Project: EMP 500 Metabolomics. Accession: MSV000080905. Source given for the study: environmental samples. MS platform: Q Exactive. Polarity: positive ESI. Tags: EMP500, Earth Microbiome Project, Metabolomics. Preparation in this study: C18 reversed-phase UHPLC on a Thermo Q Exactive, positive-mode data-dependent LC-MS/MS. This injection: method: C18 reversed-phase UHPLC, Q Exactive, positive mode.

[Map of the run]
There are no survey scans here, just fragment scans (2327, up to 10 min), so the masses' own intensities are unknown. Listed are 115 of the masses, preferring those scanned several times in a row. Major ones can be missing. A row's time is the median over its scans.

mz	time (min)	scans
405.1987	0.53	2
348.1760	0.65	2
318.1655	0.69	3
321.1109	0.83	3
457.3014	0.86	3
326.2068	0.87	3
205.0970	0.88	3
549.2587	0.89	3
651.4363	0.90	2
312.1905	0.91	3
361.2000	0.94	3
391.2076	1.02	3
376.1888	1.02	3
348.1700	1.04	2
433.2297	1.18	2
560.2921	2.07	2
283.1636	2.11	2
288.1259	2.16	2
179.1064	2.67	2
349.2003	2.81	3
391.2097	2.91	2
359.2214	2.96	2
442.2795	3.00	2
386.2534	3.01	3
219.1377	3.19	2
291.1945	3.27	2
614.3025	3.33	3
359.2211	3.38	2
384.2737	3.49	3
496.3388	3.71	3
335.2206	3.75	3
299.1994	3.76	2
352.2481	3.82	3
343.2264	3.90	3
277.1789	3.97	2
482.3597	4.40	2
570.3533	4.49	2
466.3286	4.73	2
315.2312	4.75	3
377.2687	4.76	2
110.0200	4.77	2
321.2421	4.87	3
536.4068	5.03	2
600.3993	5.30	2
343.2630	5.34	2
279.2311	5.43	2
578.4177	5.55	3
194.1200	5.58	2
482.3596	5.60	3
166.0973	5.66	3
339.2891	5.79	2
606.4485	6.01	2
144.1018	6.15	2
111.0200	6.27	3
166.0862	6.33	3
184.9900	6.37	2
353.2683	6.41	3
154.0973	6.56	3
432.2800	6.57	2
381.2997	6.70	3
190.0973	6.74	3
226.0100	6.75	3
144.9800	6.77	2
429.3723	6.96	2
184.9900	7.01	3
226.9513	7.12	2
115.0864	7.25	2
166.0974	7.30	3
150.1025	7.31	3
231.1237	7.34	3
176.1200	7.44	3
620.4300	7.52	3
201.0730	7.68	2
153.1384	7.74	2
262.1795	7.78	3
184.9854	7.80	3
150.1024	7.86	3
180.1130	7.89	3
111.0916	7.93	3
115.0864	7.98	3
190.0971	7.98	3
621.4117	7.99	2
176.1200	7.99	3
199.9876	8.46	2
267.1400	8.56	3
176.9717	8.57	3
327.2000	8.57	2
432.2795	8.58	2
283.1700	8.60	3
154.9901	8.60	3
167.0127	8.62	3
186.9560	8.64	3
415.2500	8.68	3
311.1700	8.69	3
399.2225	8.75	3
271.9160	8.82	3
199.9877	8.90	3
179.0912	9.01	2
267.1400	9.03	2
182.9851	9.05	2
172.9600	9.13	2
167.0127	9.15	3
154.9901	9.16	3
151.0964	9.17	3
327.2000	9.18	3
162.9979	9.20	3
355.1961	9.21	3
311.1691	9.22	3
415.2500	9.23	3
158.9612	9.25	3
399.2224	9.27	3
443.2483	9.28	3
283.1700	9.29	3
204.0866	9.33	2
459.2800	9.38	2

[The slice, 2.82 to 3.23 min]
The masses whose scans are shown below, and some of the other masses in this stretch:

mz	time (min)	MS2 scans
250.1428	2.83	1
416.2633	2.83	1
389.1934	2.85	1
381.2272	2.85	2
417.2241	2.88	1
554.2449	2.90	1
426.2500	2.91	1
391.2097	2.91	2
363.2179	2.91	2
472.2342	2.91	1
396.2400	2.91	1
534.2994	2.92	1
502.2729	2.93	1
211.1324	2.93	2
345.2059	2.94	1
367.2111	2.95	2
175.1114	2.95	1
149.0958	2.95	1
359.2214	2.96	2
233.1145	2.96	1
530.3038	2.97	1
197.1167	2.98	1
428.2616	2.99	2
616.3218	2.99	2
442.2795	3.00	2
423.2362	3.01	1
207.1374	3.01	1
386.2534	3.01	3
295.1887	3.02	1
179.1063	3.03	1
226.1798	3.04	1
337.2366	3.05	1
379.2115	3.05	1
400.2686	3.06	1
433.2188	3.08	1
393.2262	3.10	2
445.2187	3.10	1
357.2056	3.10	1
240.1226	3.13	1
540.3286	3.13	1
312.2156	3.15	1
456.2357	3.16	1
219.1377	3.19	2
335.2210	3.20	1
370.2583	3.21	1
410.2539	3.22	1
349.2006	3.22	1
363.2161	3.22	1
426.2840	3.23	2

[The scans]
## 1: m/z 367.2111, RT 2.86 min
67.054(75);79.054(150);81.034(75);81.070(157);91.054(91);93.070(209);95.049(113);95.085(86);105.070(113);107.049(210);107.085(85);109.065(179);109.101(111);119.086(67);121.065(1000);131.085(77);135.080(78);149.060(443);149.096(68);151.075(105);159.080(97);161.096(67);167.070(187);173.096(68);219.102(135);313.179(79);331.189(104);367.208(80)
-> Ion formula probably C20H31O6+. Estimated probability 0.77.
Fragment ions:
- 367.208 C20H31O6+ (precursor)
- 331.189 C20H27O4+ loss of 2 H2O
- 313.179 C20H25O3+ loss of 3 H2O
- 219.102 C13H15O3+
- 173.096 C12H13O+
- 167.070 C9H11O3+
- 161.096 C11H13O+
- 159.080 C11H11O+
- 151.075 C9H11O2+
- 149.096 C10H13O+
- 149.060 C9H9O2+
- 135.080 C9H11O+
- 131.085 C10H11+
- 121.065 C8H9O+
- 119.086 C9H11+
- 109.101 C8H13+
- 109.065 C7H9O+
- 107.085 C8H11+
- 107.049 C7H7O+
- 105.070 C8H9+
- 95.085 C7H11+
- 95.049 C6H7O+
- 93.070 C7H9+
- 91.054 C7H7+
- 81.070 C6H9+
- 81.034 C5H5O+
- 79.054 C6H7+
- 67.054 C5H7+

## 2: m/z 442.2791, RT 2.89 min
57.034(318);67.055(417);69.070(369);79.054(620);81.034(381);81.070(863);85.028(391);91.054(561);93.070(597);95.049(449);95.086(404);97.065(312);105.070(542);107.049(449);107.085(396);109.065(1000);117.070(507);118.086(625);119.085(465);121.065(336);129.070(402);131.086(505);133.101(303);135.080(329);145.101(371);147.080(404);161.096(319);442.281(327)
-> Composition C23H40NO7+; not identified further. Estimated probability 0.94.
Fragment ions:
- 442.281 C23H40NO7+ (precursor)
- 161.096 C11H13O+
- 147.080 C10H11O+
- 145.101 C11H13+
- 135.080 C9H11O+
- 133.101 C10H13+
- 131.086 C10H11+
- 129.070 C10H9+
- 121.065 C8H9O+
- 119.085 C9H11+
- 117.070 C9H9+
- 109.065 C7H9O+
- 107.085 C8H11+
- 107.049 C7H7O+
- 105.070 C8H9+
- 97.065 C6H9O+
- 95.086 C7H11+
- 95.049 C6H7O+
- 93.070 C7H9+
- 91.054 C7H7+
- 85.028 C4H5O2+
- 81.070 C6H9+
- 81.034 C5H5O+
- 79.054 C6H7+
- 69.070 C5H9+
- 67.055 C5H7+
- 57.034 C3H5O+

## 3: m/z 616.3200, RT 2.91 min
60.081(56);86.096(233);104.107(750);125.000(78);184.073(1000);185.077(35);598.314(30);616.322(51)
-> Tentatively the lipid LPC 22:6;O3 (C30H50NO10P, [M+H]+). Estimated probability 0.67.
Fragment ions:
- 616.322 C30H51NO10P+ (precursor)
- 184.073 C5H15NO4P+
- 125.000 C2H6O4P+
- 104.107 C5H14NO+
- 86.096 C5H12N+
- 60.081 C3H10N+

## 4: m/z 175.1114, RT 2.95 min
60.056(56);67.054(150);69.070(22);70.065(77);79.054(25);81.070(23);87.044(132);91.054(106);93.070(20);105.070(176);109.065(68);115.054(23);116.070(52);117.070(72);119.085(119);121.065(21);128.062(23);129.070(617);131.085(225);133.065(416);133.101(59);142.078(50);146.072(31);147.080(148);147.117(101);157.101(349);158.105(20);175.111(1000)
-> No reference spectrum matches. No formula scored well. Losses from the precursor: H2O to 157.101, C2H4 to 147.080, C3H6 to 133.065, C2H6O to 129.070. By mass alone: 157.101 C12H13+, 147.117 C11H15+, 133.101 C10H13+, 131.085 C10H11+, 129.070 C10H9+, 119.085 C9H11+, 117.070 C9H9+, 105.070 C8H9+, 91.054 C7H7+, 67.054 C5H7+. Often a marker: 91.054 (benzyl or tropylium); isomers are possible.

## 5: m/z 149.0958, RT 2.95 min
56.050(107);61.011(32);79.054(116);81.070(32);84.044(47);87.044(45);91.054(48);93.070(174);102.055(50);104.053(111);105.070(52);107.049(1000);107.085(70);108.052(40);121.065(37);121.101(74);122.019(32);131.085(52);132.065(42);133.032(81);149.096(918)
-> Composition C10H13O+; not identified further. Estimated probability 1.00.
Fragment ions:
- 149.096 C10H13O+ (precursor)
- 131.085 C10H11+ loss of H2O
- 121.101 C9H13+ loss of CO
- 107.085 C8H11+ loss of C2H2O
- 107.049 C7H7O+ loss of C3H6
- 105.070 C8H9+ loss of C2H4O
- 93.070 C7H9+ loss of C3H4O
- 91.054 C7H7+ loss of C3H6O
- 79.054 C6H7+ loss of C4H6O

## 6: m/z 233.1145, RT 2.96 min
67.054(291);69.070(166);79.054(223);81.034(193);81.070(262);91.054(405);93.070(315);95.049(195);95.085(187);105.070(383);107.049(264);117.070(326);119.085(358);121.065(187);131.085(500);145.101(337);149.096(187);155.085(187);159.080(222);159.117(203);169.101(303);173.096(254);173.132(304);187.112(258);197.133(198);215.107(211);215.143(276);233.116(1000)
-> Ion formula probably C12H18NaO3+. Estimated probability 0.53.
Fragment ions:
- 233.116 C12H18NaO3+ (precursor)
- 173.096 C12H13O+
- 159.117 C12H15+
- 159.080 C11H11O+
- 155.085 C12H11+
- 149.096 C10H13O+ loss of C2H5NaO2
- 145.101 C11H13+
- 131.085 C10H11+
- 121.065 C8H9O+
- 119.085 C9H11+
- 117.070 C9H9+
- 107.049 C7H7O+
- 105.070 C8H9+
- 95.085 C7H11+
- 95.049 C6H7O+
- 93.070 C7H9+
- 91.054 C7H7+
- 81.070 C6H9+
- 81.034 C5H5O+
- 79.054 C6H7+
- 69.070 C5H9+
- 67.054 C5H7+

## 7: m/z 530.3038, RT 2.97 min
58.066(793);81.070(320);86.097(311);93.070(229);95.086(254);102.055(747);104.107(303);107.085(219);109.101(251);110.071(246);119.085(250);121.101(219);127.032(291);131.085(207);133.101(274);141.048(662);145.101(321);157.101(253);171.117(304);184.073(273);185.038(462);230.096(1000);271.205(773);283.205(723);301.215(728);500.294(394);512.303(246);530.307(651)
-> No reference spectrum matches. Ranked ion formulas (unconfirmed): C29H44N3O4S+, score 0.21. Losses from the precursor: CH2O to 500.294. By mass alone: 171.117 C13H15+, 157.101 C12H13+, 145.101 C11H13+, 133.101 C10H13+, 131.085 C10H11+, 121.101 C9H13+, 119.085 C9H11+, 109.101 C8H13+, 107.085 C8H11+, 104.107 C5H14NO+, 102.055 C4H8NO2+, 95.086 C7H11+, 93.070 C7H9+, 86.097 C5H12N+, 81.070 C6H9+, 58.066 C3H8N+. Often a marker: 104.107 (choline); isomers are possible.

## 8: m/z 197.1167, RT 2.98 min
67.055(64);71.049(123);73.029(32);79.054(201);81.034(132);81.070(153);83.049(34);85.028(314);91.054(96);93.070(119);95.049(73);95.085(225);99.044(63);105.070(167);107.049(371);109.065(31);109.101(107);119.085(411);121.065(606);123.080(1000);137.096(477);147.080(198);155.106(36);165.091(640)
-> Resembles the [M+H]+ spectrum of Methyl jasmonate (CCC=CCC1C(=O)CCC1CC(=O)OC, m/z 225.1485); the precursor differs by -C2H4. Formula C11H16O3, [M+H]+. Treat the relationship as a lead only.
Fragment ions:
- 165.091 C10H13O2+ loss of CH4O
- 147.080 C10H11O+
- 137.096 C9H13O+ loss of C2H4O2
- 123.080 C8H11O+ loss of C3H6O2
- 121.065 C8H9O+ loss of C3H8O2
- 119.085 C9H11+ loss of C2H6O3
- 109.101 C8H13+ loss of C3H4O3
- 109.065 C7H9O+ loss of C4H8O2
- 105.070 C8H9+ loss of C3H8O3
- 95.085 C7H11+
- 95.049 C6H7O+
- 93.070 C7H9+
- 91.054 C7H7+
- 83.049 C5H7O+
- 81.070 C6H9+
- 81.034 C5H5O+
- 79.054 C6H7+
- 67.055 C5H7+

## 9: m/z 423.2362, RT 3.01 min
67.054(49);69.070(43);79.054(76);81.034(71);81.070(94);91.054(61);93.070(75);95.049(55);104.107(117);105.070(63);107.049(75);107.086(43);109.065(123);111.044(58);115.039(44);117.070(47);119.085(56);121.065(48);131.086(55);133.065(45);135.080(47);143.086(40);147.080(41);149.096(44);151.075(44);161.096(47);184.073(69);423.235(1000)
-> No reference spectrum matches. No formula scored well. By mass alone: 149.096 C10H13O+, 143.086 C11H11+, 131.086 C10H11+, 119.085 C9H11+, 117.070 C9H9+, 115.039 C5H7O3+, 109.065 C7H9O+, 107.086 C8H11+, 105.070 C8H9+, 104.107 C5H14NO+, 93.070 C7H9+, 91.054 C7H7+, 81.070 C6H9+, 81.034 C5H5O+, 79.054 C6H7+, 69.070 C5H9+, 67.054 C5H7+. Often a marker: 104.107 (choline), 91.054 (benzyl or tropylium); isomers are possible.

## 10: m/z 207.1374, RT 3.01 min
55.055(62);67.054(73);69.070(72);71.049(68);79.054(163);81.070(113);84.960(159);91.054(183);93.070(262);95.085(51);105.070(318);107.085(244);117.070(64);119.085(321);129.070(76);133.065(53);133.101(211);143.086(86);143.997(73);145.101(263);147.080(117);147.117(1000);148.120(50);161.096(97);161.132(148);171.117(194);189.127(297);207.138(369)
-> Composition C13H19O2+; not identified further. Estimated probability 1.00.
Fragment ions:
- 207.138 C13H19O2+ (precursor)
- 189.127 C13H17O+ loss of H2O
- 171.117 C13H15+ loss of 2 H2O
- 161.132 C12H17+ loss of CH2O2
- 161.096 C11H13O+ loss of C2H6O
- 147.117 C11H15+ loss of C2H4O2
- 147.080 C10H11O+ loss of C3H8O
- 145.101 C11H13+ loss of C2H6O2
- 143.086 C11H11+
- 133.101 C10H13+ loss of C3H6O2
- 133.065 C9H9O+ loss of C4H10O
- 129.070 C10H9+
- 119.085 C9H11+ loss of C4H8O2
- 117.070 C9H9+ loss of C4H10O2
- 107.085 C8H11+
- 105.070 C8H9+
- 95.085 C7H11+
- 93.070 C7H9+
- 91.054 C7H7+
- 81.070 C6H9+
- 79.054 C6H7+
- 71.049 C4H7O+
- 69.070 C5H9+
- 67.054 C5H7+
- 55.055 C4H7+

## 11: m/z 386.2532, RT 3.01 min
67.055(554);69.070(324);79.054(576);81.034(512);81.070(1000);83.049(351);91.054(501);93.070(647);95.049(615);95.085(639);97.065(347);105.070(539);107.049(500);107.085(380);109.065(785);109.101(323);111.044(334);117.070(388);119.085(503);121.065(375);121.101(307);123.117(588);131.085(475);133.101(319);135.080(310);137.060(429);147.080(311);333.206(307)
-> Likely formula C20H32O6 ([M+NH4]+, ion C20H36NO6+). Estimated probability 0.96.
Fragment ions:
- 333.206 C20H29O4+ loss of 2 H2O + NH3
- 147.080 C10H11O+
- 137.060 C8H9O2+
- 135.080 C9H11O+
- 133.101 C10H13+
- 131.085 C10H11+
- 123.117 C9H15+
- 121.101 C9H13+
- 121.065 C8H9O+
- 119.085 C9H11+
- 117.070 C9H9+
- 111.044 C6H7O2+
- 109.101 C8H13+
- 109.065 C7H9O+
- 107.085 C8H11+
- 107.049 C7H7O+
- 105.070 C8H9+
- 97.065 C6H9O+
- 95.085 C7H11+
- 95.049 C6H7O+
- 93.070 C7H9+
- 91.054 C7H7+
- 83.049 C5H7O+
- 81.070 C6H9+
- 81.034 C5H5O+
- 79.054 C6H7+
- 69.070 C5H9+
- 67.055 C5H7+

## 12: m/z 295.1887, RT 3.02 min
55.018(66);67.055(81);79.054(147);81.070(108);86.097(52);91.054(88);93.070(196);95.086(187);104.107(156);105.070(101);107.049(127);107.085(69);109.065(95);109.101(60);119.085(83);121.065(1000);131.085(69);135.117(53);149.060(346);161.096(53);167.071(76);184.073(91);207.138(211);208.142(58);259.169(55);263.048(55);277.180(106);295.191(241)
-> Composition C17H27O4+; not identified further. Estimated probability 0.94.
Fragment ions:
- 295.191 C17H27O4+ (precursor)
- 277.180 C17H25O3+ loss of H2O
- 259.169 C17H23O2+ loss of 2 H2O
- 207.138 C13H19O2+ loss of C4H8O2
- 167.071 C9H11O3+
- 161.096 C11H13O+
- 149.060 C9H9O2+
- 135.117 C10H15+
- 131.085 C10H11+
- 121.065 C8H9O+
- 119.085 C9H11+
- 109.101 C8H13+
- 109.065 C7H9O+
- 107.085 C8H11+
- 107.049 C7H7O+
- 105.070 C8H9+
- 95.086 C7H11+
- 93.070 C7H9+
- 91.054 C7H7+
- 81.070 C6H9+
- 79.054 C6H7+
- 67.055 C5H7+
- 55.018 C3H3O+

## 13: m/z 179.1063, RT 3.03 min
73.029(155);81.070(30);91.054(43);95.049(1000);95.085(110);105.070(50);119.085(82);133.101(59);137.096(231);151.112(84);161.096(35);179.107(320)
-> Elutes with scan 8, and together they fit one molecule, C11H16O3, as [M+H]+ there and [M+H-H2O]+ here. So this ion is probably C11H15O2+.
Fragment ions:
- 179.107 C11H15O2+ (precursor)
- 151.112 C10H15O+ loss of CO
- 137.096 C9H13O+ loss of C2H2O
- 133.101 C10H13+ loss of CH2O2
- 119.085 C9H11+ loss of C2H4O2
- 105.070 C8H9+ loss of C3H6O2
- 95.085 C7H11+ loss of C4H4O2
- 95.049 C6H7O+ loss of C5H8O
- 91.054 C7H7+ loss of C4H8O2
- 73.029 C3H5O2+

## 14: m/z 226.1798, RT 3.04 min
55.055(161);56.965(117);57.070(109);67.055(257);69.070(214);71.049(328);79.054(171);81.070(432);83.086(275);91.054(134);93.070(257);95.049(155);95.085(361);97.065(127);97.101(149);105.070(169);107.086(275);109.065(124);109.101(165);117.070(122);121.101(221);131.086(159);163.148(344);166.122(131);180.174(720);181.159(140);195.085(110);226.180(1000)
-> Composition C13H24NO2+; not identified further. Estimated probability 1.00.
Fragment ions:
- 226.180 C13H24NO2+ (precursor)
- 181.159 C12H21O+ loss of CH3NO
- 180.174 C12H22N+ loss of CH2O2
- 166.122 C10H16NO+ loss of C3H8O
- 163.148 C12H19+ loss of CH5NO2
- 131.086 C10H11+
- 121.101 C9H13+
- 117.070 C9H9+
- 109.101 C8H13+
- 109.065 C7H9O+
- 107.086 C8H11+
- 105.070 C8H9+
- 97.101 C7H13+
- 97.065 C6H9O+
- 95.085 C7H11+
- 95.049 C6H7O+
- 93.070 C7H9+
- 91.054 C7H7+
- 83.086 C6H11+
- 81.070 C6H9+
- 79.054 C6H7+
- 71.049 C4H7O+
- 69.070 C5H9+
- 67.055 C5H7+
- 57.070 C4H9+
- 55.055 C4H7+

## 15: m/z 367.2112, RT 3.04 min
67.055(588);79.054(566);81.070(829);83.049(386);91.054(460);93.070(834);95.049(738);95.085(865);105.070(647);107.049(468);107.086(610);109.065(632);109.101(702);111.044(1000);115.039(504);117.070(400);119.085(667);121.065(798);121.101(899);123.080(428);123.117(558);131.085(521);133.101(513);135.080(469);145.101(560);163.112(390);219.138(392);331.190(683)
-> Composition C20H31O6+; not identified further. Estimated probability 0.99.
Fragment ions:
- 331.190 C20H27O4+ loss of 2 H2O
- 219.138 C14H19O2+
- 163.112 C11H15O+
- 145.101 C11H13+
- 135.080 C9H11O+
- 133.101 C10H13+
- 131.085 C10H11+
- 123.117 C9H15+
- 123.080 C8H11O+
- 121.101 C9H13+
- 121.065 C8H9O+
- 119.085 C9H11+
- 117.070 C9H9+
- 115.039 C5H7O3+
- 111.044 C6H7O2+
- 109.101 C8H13+
- 109.065 C7H9O+
- 107.086 C8H11+
- 107.049 C7H7O+
- 105.070 C8H9+
- 95.085 C7H11+
- 95.049 C6H7O+
- 93.070 C7H9+
- 91.054 C7H7+
- 83.049 C5H7O+
- 81.070 C6H9+
- 79.054 C6H7+
- 67.055 C5H7+

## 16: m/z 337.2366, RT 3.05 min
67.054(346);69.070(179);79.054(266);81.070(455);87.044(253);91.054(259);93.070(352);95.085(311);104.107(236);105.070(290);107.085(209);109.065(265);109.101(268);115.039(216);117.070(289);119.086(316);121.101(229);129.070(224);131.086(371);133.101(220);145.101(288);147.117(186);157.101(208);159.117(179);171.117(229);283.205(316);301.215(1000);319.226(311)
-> Likely formula C20H32O4 ([M+H]+, ion C20H33O4+). Estimated probability 0.73.
Fragment ions:
- 319.226 C20H31O3+ loss of H2O
- 301.215 C20H29O2+ loss of 2 H2O
- 283.205 C20H27O+ loss of 3 H2O
- 171.117 C13H15+
- 159.117 C12H15+
- 157.101 C12H13+
- 147.117 C11H15+
- 145.101 C11H13+
- 133.101 C10H13+
- 131.086 C10H11+
- 129.070 C10H9+
- 121.101 C9H13+
- 119.086 C9H11+
- 117.070 C9H9+
- 115.039 C5H7O3+
- 109.101 C8H13+
- 109.065 C7H9O+
- 107.085 C8H11+
- 105.070 C8H9+
- 95.085 C7H11+
- 93.070 C7H9+
- 91.054 C7H7+
- 87.044 C4H7O2+
- 81.070 C6H9+
- 79.054 C6H7+
- 69.070 C5H9+
- 67.054 C5H7+
Chance of each structure for C20H32O4 [M+H]+:
- PGB1, CCCCCC(O)C=CC1=C(CCCCCCC(=O)O)C(=O)CC1: 16%
- none of these: 84%

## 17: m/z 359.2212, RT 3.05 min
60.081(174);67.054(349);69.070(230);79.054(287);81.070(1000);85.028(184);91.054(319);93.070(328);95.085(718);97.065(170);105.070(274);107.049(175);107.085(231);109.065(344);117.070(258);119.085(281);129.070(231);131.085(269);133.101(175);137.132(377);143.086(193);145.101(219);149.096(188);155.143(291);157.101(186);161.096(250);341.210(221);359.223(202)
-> Likely formula C22H30O4 ([M+H]+, ion C22H31O4+). Estimated probability 0.85.
Fragment ions:
- 359.223 C22H31O4+ (precursor)
- 341.210 C22H29O3+ loss of H2O
- 161.096 C11H13O+
- 157.101 C12H13+
- 155.143 C10H19O+
- 149.096 C10H13O+
- 145.101 C11H13+
- 143.086 C11H11+
- 137.132 C10H17+
- 133.101 C10H13+
- 131.085 C10H11+
- 129.070 C10H9+
- 119.085 C9H11+
- 117.070 C9H9+
- 109.065 C7H9O+
- 107.085 C8H11+
- 107.049 C7H7O+
- 105.070 C8H9+
- 97.065 C6H9O+
- 95.085 C7H11+
- 93.070 C7H9+
- 91.054 C7H7+
- 85.028 C4H5O2+
- 81.070 C6H9+
- 79.054 C6H7+
- 69.070 C5H9+
- 67.054 C5H7+
Chance of each structure for C22H30O4 [M+H]+:
- Canrenoic acid, CC12CCC(=O)C=C1C=CC1C2CCC2(C)C1CCC2(O)CCC(=O)O: 20%
- CCC=CCC=CCC=CCC1C(=O)C=CC1C=CC(O)CCC(=O)O: 3%
- none of these: 77%

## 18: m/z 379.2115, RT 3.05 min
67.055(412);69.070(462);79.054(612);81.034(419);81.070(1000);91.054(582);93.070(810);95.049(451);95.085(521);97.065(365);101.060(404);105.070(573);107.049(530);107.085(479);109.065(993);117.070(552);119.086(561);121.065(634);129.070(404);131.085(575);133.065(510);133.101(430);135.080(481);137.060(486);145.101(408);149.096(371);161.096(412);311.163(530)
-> Composition C21H31O6+; not identified further. Estimated probability 1.00.
Fragment ions:
- 311.163 C20H23O3+
- 161.096 C11H13O+
- 149.096 C10H13O+
- 145.101 C11H13+
- 137.060 C8H9O2+
- 135.080 C9H11O+
- 133.101 C10H13+
- 133.065 C9H9O+
- 131.085 C10H11+
- 129.070 C10H9+
- 121.065 C8H9O+
- 119.086 C9H11+
- 117.070 C9H9+
- 109.065 C7H9O+
- 107.085 C8H11+
- 107.049 C7H7O+
- 105.070 C8H9+
- 101.060 C5H9O2+
- 97.065 C6H9O+
- 95.085 C7H11+
- 95.049 C6H7O+
- 93.070 C7H9+
- 91.054 C7H7+
- 81.070 C6H9+
- 81.034 C5H5O+
- 79.054 C6H7+
- 69.070 C5H9+
- 67.055 C5H7+

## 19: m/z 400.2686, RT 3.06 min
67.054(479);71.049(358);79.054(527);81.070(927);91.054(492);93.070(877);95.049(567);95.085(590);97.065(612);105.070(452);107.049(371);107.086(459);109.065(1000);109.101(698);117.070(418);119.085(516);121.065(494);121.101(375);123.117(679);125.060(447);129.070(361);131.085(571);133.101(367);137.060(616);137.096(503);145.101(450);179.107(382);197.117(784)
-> Likely formula C21H34O6 ([M+NH4]+, ion C21H38NO6+). Estimated probability 0.93.
Fragment ions:
- 197.117 C11H17O3+
- 179.107 C11H15O2+
- 145.101 C11H13+
- 137.096 C9H13O+
- 137.060 C8H9O2+
- 133.101 C10H13+
- 131.085 C10H11+
- 129.070 C10H9+
- 125.060 C7H9O2+
- 123.117 C9H15+
- 121.101 C9H13+
- 121.065 C8H9O+
- 119.085 C9H11+
- 117.070 C9H9+
- 109.101 C8H13+
- 109.065 C7H9O+
- 107.086 C8H11+
- 107.049 C7H7O+
- 105.070 C8H9+
- 97.065 C6H9O+
- 95.085 C7H11+
- 95.049 C6H7O+
- 93.070 C7H9+
- 91.054 C7H7+
- 81.070 C6H9+
- 79.054 C6H7+
- 71.049 C4H7O+
- 67.054 C5H7+

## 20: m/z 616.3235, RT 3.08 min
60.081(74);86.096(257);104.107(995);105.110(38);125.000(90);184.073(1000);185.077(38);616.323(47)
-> Tentatively the lipid LPC 22:6;O3 (C30H50NO10P, [M+H]+). Estimated probability 0.67.
Fragment ions:
- 616.323 C30H51NO10P+ (precursor)
- 184.073 C5H15NO4P+
- 125.000 C2H6O4P+
- 104.107 C5H14NO+
- 86.096 C5H12N+
- 60.081 C3H10N+

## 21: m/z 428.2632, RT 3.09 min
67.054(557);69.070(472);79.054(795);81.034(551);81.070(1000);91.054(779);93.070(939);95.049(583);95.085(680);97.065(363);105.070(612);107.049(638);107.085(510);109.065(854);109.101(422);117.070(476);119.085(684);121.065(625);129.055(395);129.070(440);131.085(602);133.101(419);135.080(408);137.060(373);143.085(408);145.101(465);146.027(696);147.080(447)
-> Composition C22H38NO7+; not identified further. Estimated probability 0.99.
Fragment ions:
- 147.080 C10H11O+
- 145.101 C11H13+
- 143.085 C11H11+
- 137.060 C8H9O2+
- 135.080 C9H11O+
- 133.101 C10H13+
- 131.085 C10H11+
- 129.070 C10H9+
- 129.055 C6H9O3+
- 121.065 C8H9O+
- 119.085 C9H11+
- 117.070 C9H9+
- 109.101 C8H13+
- 109.065 C7H9O+
- 107.085 C8H11+
- 107.049 C7H7O+
- 105.070 C8H9+
- 97.065 C6H9O+
- 95.085 C7H11+
- 95.049 C6H7O+
- 93.070 C7H9+
- 91.054 C7H7+
- 81.070 C6H9+
- 81.034 C5H5O+
- 79.054 C6H7+
- 69.070 C5H9+
- 67.054 C5H7+

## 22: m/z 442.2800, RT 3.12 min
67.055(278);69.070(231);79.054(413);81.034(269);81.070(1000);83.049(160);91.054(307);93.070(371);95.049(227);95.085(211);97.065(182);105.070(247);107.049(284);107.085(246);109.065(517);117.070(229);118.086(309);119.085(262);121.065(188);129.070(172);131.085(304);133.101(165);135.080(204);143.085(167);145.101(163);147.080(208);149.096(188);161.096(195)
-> Composition C23H40NO7+; not identified further. Estimated probability 0.94.
Fragment ions:
- 161.096 C11H13O+
- 149.096 C10H13O+
- 147.080 C10H11O+
- 145.101 C11H13+
- 143.085 C11H11+
- 135.080 C9H11O+
- 133.101 C10H13+
- 131.085 C10H11+
- 129.070 C10H9+
- 121.065 C8H9O+
- 119.085 C9H11+
- 117.070 C9H9+
- 109.065 C7H9O+
- 107.085 C8H11+
- 107.049 C7H7O+
- 105.070 C8H9+
- 97.065 C6H9O+
- 95.085 C7H11+
- 95.049 C6H7O+
- 93.070 C7H9+
- 91.054 C7H7+
- 83.049 C5H7O+
- 81.070 C6H9+
- 81.034 C5H5O+
- 79.054 C6H7+
- 69.070 C5H9+
- 67.055 C5H7+

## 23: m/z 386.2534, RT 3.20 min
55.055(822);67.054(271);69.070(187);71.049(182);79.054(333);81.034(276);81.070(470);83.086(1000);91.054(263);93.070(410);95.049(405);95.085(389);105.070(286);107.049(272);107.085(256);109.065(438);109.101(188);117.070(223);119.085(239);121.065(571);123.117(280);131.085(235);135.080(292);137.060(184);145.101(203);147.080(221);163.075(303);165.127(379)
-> Likely formula C20H32O6 ([M+NH4]+, ion C20H36NO6+). Estimated probability 0.94.
Fragment ions:
- 165.127 C11H17O+
- 163.075 C10H11O2+
- 147.080 C10H11O+
- 145.101 C11H13+
- 137.060 C8H9O2+
- 135.080 C9H11O+
- 131.085 C10H11+
- 123.117 C9H15+
- 121.065 C8H9O+
- 119.085 C9H11+
- 117.070 C9H9+
- 109.101 C8H13+
- 109.065 C7H9O+
- 107.085 C8H11+
- 107.049 C7H7O+
- 105.070 C8H9+
- 95.085 C7H11+
- 95.049 C6H7O+
- 93.070 C7H9+
- 91.054 C7H7+
- 83.086 C6H11+
- 81.070 C6H9+
- 81.034 C5H5O+
- 79.054 C6H7+
- 71.049 C4H7O+
- 69.070 C5H9+
- 67.054 C5H7+
- 55.055 C4H7+

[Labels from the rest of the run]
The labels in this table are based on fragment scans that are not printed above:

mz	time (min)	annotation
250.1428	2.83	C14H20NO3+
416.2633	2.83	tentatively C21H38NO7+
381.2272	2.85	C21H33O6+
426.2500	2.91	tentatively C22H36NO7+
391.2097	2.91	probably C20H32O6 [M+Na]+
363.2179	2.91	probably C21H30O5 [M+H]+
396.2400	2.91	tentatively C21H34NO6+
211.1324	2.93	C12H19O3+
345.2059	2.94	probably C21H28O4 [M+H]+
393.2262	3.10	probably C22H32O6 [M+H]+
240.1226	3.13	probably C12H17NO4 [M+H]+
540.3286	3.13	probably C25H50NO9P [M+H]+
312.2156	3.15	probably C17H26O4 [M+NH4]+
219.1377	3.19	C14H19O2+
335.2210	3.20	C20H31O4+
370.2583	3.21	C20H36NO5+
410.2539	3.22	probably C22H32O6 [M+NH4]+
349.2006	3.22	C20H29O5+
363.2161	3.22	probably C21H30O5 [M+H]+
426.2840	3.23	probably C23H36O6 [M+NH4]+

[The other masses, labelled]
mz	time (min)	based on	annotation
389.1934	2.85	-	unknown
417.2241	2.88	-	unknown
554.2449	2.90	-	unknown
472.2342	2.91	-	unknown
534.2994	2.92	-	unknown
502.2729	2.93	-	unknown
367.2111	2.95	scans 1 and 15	tentatively C20H31O6+
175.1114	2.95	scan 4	unknown
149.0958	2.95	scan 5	C10H13O+
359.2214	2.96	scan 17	probably C22H30O4 [M+H]+
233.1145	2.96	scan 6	tentatively C12H18NaO3+
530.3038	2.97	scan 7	unknown
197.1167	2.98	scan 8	probably C11H16O3 [M+H]+
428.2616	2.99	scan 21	C22H38NO7+
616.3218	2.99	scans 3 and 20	tentatively LPC 22:6;O3, C30H50NO10P [M+H]+
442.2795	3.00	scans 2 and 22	C23H40NO7+
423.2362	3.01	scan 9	unknown
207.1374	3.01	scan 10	C13H19O2+
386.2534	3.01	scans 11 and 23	probably C20H32O6 [M+NH4]+
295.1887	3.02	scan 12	C17H27O4+
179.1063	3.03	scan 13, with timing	probably [M+H-H2O]+ of the molecule that gives 197.1167 (C11H16O3)
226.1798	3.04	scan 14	C13H24NO2+
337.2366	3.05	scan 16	probably C20H32O4 [M+H]+
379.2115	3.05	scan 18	C21H31O6+
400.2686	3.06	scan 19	probably C21H34O6 [M+NH4]+
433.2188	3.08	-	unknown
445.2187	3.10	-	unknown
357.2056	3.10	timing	probably [M+H-2H2O]+ of the molecule that gives 393.2262 (C22H32O6)
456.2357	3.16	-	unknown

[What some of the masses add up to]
- At 2.98 min, 2 masses probably come from one molecule, C11H16O3: 197.1167 [M+H]+ and 179.1063 [M+H-H2O]+.
- At 3.10 min, 2 masses probably come from one molecule, C22H32O6: 393.2262 [M+H]+ and 357.2056 [M+H-2H2O]+.